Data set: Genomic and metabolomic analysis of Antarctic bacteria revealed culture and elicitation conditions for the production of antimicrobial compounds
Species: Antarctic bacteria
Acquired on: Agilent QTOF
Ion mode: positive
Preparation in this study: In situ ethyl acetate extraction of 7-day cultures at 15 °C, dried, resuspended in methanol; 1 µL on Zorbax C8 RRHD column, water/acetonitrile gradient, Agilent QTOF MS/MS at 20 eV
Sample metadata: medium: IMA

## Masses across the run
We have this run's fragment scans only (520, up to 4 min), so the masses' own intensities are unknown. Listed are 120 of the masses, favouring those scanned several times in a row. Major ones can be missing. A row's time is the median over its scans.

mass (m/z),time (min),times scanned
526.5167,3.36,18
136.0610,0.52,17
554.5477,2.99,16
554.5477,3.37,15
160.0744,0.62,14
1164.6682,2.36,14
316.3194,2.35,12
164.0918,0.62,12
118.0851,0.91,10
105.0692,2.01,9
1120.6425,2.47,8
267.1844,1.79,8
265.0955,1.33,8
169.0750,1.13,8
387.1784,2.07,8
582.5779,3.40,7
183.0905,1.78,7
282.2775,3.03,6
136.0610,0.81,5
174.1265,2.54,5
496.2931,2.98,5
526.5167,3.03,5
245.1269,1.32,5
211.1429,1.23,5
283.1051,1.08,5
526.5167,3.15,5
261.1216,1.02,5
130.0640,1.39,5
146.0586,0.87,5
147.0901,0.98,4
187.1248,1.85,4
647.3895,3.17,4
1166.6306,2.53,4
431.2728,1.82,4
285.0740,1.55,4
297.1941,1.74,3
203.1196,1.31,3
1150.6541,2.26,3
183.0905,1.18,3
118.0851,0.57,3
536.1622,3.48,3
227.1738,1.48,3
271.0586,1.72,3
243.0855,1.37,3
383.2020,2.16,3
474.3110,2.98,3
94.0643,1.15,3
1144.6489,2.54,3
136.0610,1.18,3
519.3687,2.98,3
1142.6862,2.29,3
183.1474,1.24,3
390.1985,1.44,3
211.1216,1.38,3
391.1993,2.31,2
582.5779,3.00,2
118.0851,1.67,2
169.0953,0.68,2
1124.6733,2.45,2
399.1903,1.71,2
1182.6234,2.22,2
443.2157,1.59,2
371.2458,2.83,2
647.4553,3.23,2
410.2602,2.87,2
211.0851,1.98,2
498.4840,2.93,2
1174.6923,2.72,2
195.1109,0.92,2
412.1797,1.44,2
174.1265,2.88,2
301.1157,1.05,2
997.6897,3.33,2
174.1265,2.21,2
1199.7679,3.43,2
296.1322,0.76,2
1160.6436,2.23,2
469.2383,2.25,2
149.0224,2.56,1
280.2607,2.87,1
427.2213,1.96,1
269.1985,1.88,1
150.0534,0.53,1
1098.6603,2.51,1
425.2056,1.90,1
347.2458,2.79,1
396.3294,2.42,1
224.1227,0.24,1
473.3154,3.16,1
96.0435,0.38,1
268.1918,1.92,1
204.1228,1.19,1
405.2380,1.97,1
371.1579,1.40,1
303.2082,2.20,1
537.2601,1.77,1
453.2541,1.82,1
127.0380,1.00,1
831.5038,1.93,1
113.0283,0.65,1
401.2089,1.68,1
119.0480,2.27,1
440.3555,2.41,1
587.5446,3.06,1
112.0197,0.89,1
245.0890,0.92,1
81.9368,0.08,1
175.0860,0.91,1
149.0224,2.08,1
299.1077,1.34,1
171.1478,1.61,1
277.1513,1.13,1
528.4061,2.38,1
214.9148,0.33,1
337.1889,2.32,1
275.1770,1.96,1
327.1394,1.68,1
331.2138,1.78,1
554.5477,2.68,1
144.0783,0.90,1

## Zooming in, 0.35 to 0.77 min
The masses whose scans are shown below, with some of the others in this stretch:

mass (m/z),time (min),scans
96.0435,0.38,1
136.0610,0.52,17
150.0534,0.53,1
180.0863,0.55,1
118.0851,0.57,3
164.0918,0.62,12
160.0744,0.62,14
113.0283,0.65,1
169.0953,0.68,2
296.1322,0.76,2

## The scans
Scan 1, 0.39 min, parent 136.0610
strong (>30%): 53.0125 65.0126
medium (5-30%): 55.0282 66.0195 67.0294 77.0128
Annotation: Ion formula C5H6N5+; adduct and structure open. Confidence 1.00.
Peak assignments: 53.0125: C2HN2+ loss of C3H5N3; 55.0282: C2H3N2+ loss of C3H3N3; 65.0126: C3HN2+ loss of C2H5N3; 67.0294: C3H3N2+ loss of C2H3N3; 77.0128: C4HN2+ loss of CH5N3

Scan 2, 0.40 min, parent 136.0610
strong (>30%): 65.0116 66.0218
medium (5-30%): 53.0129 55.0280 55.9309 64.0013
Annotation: Ion formula C5H6N5+; adduct and structure open. Confidence 1.00.
Peak assignments: 53.0129: C2HN2+ loss of C3H5N3; 55.0280: C2H3N2+ loss of C3H3N3; 65.0116: C3HN2+ loss of C2H5N3

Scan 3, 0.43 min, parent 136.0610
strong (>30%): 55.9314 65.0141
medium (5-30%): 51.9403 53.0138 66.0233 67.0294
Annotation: Ion formula C5H6N5+; adduct and structure open. Confidence 1.00.
Peak assignments: 53.0138: C2HN2+ loss of C3H5N3; 65.0141: C3HN2+ loss of C2H5N3; 67.0294: C3H3N2+ loss of C2H3N3

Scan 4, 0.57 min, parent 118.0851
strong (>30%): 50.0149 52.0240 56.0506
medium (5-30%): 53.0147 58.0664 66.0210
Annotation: Ion formula C5H12NO2+; adduct and structure open. Confidence 0.96.
Peak assignments: 56.0506: C3H6N+ loss of C2H6O2; 58.0664: C3H8N+ loss of C2H4O2

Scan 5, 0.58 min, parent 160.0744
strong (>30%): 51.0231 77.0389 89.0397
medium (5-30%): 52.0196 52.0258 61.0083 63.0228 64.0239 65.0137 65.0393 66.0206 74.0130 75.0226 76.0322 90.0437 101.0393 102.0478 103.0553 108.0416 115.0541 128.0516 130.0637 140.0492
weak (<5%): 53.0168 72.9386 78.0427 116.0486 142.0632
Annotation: Likely formula C10H9NO ([M+H]+, ion C10H10NO+). Confidence 0.95.
Peak assignments: 51.0231: C4H3+; 52.0196: C3H2N+; 63.0228: C5H3+ loss of C5H7NO; 65.0393: C5H5+ loss of C5H5NO; 77.0389: C6H5+ loss of C4H5NO; 89.0397: C7H5+ loss of C3H5NO; 101.0393: C8H5+ loss of C2H5NO; 103.0553: C8H7+ loss of C2H3NO; 115.0541: C9H7+ loss of CH3NO; 130.0637: C9H8N+ loss of CH2O

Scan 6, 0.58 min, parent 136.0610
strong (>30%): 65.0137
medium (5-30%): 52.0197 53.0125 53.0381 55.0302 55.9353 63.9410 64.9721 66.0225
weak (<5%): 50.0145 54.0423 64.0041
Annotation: Ion formula C5H6N5+; adduct and structure open. Confidence 1.00.
Peak assignments: 53.0125: C2HN2+ loss of C3H5N3; 55.0302: C2H3N2+ loss of C3H3N3; 65.0137: C3HN2+ loss of C2H5N3

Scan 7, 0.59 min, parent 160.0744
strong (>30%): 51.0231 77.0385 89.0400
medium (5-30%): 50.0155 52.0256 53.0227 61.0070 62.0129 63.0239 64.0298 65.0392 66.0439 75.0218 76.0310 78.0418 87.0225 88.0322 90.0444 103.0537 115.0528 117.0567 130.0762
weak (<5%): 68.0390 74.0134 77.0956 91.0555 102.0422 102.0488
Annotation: Ion formula C10H10NO+; adduct and structure open. Confidence 1.00.
Peak assignments: 51.0231: C4H3+; 63.0239: C5H3+ loss of C5H7NO; 65.0392: C5H5+ loss of C5H5NO; 77.0385: C6H5+ loss of C4H5NO; 91.0555: C7H7+ loss of C3H3NO; 103.0537: C8H7+ loss of C2H3NO; 115.0528: C9H7+ loss of CH3NO

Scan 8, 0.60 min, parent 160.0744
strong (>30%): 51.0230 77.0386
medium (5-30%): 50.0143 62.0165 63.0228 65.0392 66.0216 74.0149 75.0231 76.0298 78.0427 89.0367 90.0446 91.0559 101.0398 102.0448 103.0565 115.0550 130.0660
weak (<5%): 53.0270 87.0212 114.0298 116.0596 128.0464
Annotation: Ion formula C10H10NO+; adduct and structure open. Confidence 1.00.
Peak assignments: 51.0230: C4H3+; 63.0228: C5H3+ loss of C5H7NO; 65.0392: C5H5+ loss of C5H5NO; 77.0386: C6H5+ loss of C4H5NO; 89.0367: C7H5+ loss of C3H5NO; 101.0398: C8H5+ loss of C2H5NO; 115.0550: C9H7+ loss of CH3NO; 130.0660: C9H8N+ loss of CH2O

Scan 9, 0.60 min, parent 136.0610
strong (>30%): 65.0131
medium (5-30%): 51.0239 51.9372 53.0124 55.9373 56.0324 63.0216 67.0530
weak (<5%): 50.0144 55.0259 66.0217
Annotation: Ion formula C5H6N5+; adduct and structure open. Confidence 1.00.
Peak assignments: 53.0124: C2HN2+ loss of C3H5N3; 65.0131: C3HN2+ loss of C2H5N3

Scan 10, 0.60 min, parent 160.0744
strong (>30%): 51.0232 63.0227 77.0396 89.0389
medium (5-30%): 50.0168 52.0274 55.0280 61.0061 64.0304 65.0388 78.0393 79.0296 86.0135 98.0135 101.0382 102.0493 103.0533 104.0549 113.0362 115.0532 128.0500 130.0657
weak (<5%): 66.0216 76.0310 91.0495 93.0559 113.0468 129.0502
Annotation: Likely formula C10H9NO ([M+H]+, ion C10H10NO+). Confidence 0.94.
Peak assignments: 51.0232: C4H3+; 63.0227: C5H3+ loss of C5H7NO; 65.0388: C5H5+ loss of C5H5NO; 77.0396: C6H5+ loss of C4H5NO; 89.0389: C7H5+ loss of C3H5NO; 101.0382: C8H5+ loss of C2H5NO; 103.0533: C8H7+ loss of C2H3NO; 115.0532: C9H7+ loss of CH3NO; 128.0500: C9H6N+ loss of CH4O; 130.0657: C9H8N+ loss of CH2O

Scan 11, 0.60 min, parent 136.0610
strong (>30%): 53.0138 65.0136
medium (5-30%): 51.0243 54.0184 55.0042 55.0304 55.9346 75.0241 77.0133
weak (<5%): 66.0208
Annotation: Ion formula C5H6N5+; adduct and structure open. Confidence 1.00.
Peak assignments: 53.0138: C2HN2+ loss of C3H5N3; 55.0304: C2H3N2+ loss of C3H3N3; 65.0136: C3HN2+ loss of C2H5N3; 77.0133: C4HN2+ loss of CH5N3

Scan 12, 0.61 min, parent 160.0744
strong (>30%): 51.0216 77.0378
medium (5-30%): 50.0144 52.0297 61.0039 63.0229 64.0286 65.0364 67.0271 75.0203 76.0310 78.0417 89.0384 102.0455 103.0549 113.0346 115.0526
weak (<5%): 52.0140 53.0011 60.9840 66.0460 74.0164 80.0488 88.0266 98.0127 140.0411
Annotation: Ion formula C10H10NO+; adduct and structure open. Confidence 1.00.
Peak assignments: 51.0216: C4H3+; 53.0011: C3HO+; 63.0229: C5H3+ loss of C5H7NO; 77.0378: C6H5+ loss of C4H5NO; 80.0488: C5H6N+ loss of C5H4O; 89.0384: C7H5+ loss of C3H5NO; 103.0549: C8H7+ loss of C2H3NO; 115.0526: C9H7+ loss of CH3NO

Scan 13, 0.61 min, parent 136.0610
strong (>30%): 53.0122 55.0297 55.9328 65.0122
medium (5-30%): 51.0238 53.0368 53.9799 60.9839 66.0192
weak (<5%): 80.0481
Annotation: Ion formula C5H6N5+; adduct and structure open. Confidence 1.00.
Peak assignments: 53.0122: C2HN2+ loss of C3H5N3; 55.0297: C2H3N2+ loss of C3H3N3; 65.0122: C3HN2+ loss of C2H5N3

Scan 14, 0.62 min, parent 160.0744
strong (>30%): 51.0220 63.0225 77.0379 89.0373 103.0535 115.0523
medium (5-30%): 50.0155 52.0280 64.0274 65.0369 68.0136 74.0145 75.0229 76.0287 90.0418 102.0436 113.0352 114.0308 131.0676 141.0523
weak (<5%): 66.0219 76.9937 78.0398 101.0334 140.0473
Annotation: Ion formula C10H10NO+; adduct and structure open. Confidence 1.00.
Peak assignments: 51.0220: C4H3+; 63.0225: C5H3+ loss of C5H7NO; 65.0369: C5H5+ loss of C5H5NO; 68.0136: C3H2NO+ loss of C7H8; 77.0379: C6H5+ loss of C4H5NO; 89.0373: C7H5+ loss of C3H5NO; 103.0535: C8H7+ loss of C2H3NO; 115.0523: C9H7+ loss of CH3NO

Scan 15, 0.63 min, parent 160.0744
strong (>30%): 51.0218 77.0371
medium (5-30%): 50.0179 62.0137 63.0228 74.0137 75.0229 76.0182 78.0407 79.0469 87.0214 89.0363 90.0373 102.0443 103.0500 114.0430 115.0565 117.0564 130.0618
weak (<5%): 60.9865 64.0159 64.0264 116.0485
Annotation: Likely formula C10H9NO ([M+H]+, ion C10H10NO+). Confidence 0.95.
Peak assignments: 51.0218: C4H3+; 63.0228: C5H3+ loss of C5H7NO; 77.0371: C6H5+ loss of C4H5NO

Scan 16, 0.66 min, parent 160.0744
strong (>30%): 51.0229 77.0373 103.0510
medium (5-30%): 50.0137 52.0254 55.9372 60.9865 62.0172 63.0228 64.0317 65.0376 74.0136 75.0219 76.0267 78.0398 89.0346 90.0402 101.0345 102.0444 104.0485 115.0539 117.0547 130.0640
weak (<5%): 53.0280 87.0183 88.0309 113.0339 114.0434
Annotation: Likely formula C10H9NO ([M+H]+, ion C10H10NO+). Confidence 0.96.
Peak assignments: 51.0229: C4H3+; 63.0228: C5H3+ loss of C5H7NO; 65.0376: C5H5+ loss of C5H5NO; 77.0373: C6H5+ loss of C4H5NO; 104.0485: C7H6N+ loss of C3H4O; 115.0539: C9H7+ loss of CH3NO; 130.0640: C9H8N+ loss of CH2O

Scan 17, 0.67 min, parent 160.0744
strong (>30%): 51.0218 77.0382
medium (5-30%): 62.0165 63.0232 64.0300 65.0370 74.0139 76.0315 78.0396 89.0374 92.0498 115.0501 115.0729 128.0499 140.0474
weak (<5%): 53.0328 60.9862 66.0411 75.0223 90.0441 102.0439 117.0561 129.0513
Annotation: Ion formula C10H10NO+; adduct and structure open. Confidence 1.00.
Peak assignments: 51.0218: C4H3+; 63.0232: C5H3+ loss of C5H7NO; 65.0370: C5H5+ loss of C5H5NO; 77.0382: C6H5+ loss of C4H5NO; 89.0374: C7H5+ loss of C3H5NO; 92.0498: C6H6N+ loss of C4H4O; 128.0499: C9H6N+ loss of CH4O

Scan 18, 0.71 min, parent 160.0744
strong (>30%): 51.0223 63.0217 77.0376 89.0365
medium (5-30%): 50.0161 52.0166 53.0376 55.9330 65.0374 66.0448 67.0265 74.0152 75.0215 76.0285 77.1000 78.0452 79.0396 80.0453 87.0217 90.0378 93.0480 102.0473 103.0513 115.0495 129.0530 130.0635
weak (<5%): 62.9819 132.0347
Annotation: Ion formula C10H10NO+; adduct and structure open. Confidence 1.00.
Peak assignments: 51.0223: C4H3+; 52.0166: C3H2N+; 53.0376: C4H5+; 63.0217: C5H3+ loss of C5H7NO; 65.0374: C5H5+ loss of C5H5NO; 77.0376: C6H5+ loss of C4H5NO; 130.0635: C9H8N+ loss of CH2O

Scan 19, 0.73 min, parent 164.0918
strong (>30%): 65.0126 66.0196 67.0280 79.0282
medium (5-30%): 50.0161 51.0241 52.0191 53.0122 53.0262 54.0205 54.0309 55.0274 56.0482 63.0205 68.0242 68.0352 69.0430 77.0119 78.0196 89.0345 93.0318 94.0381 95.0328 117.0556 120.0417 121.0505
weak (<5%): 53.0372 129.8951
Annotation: [M+H]+ of C7H9N5, probably 6-dimethylaminopurine, CN(C)c1ncnc2nc[nH]c12. Confidence 0.84.
Candidates for C7H9N5 [M+H]+, with the chance of each: 6-dimethylaminopurine, CN(C)c1ncnc2nc[nH]c12 (0.84); something else (0.16)
Peak assignments: 51.0241: C4H3+; 52.0191: C3H2N+; 53.0122: C2HN2+; 53.0372: C4H5+; 55.0274: C2H3N2+; 56.0482: C3H6N+; 65.0126: C3HN2+ loss of C4H9N3; 67.0280: C3H3N2+ loss of C4H7N3; 69.0430: C3H5N2+ loss of C4H5N3; 77.0119: C4HN2+ loss of C3H9N3; 79.0282: C4H3N2+ loss of C3H7N3; 94.0381: C4H4N3+ loss of C3H6N2; 121.0505: C5H5N4+ loss of C2H5N

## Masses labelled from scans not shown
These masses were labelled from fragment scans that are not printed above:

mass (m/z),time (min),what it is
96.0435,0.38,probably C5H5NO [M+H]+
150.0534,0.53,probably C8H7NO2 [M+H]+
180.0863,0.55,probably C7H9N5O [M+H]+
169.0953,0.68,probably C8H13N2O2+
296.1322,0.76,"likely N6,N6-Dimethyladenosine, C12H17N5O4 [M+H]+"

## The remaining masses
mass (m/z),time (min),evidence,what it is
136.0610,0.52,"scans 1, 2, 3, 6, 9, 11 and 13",C5H6N5+
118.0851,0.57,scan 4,C5H12NO2+
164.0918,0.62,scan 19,"likely 6-dimethylaminopurine, C7H9N5 [M+H]+"
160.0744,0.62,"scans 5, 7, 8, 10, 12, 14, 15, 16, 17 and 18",probably C10H9NO [M+H]+
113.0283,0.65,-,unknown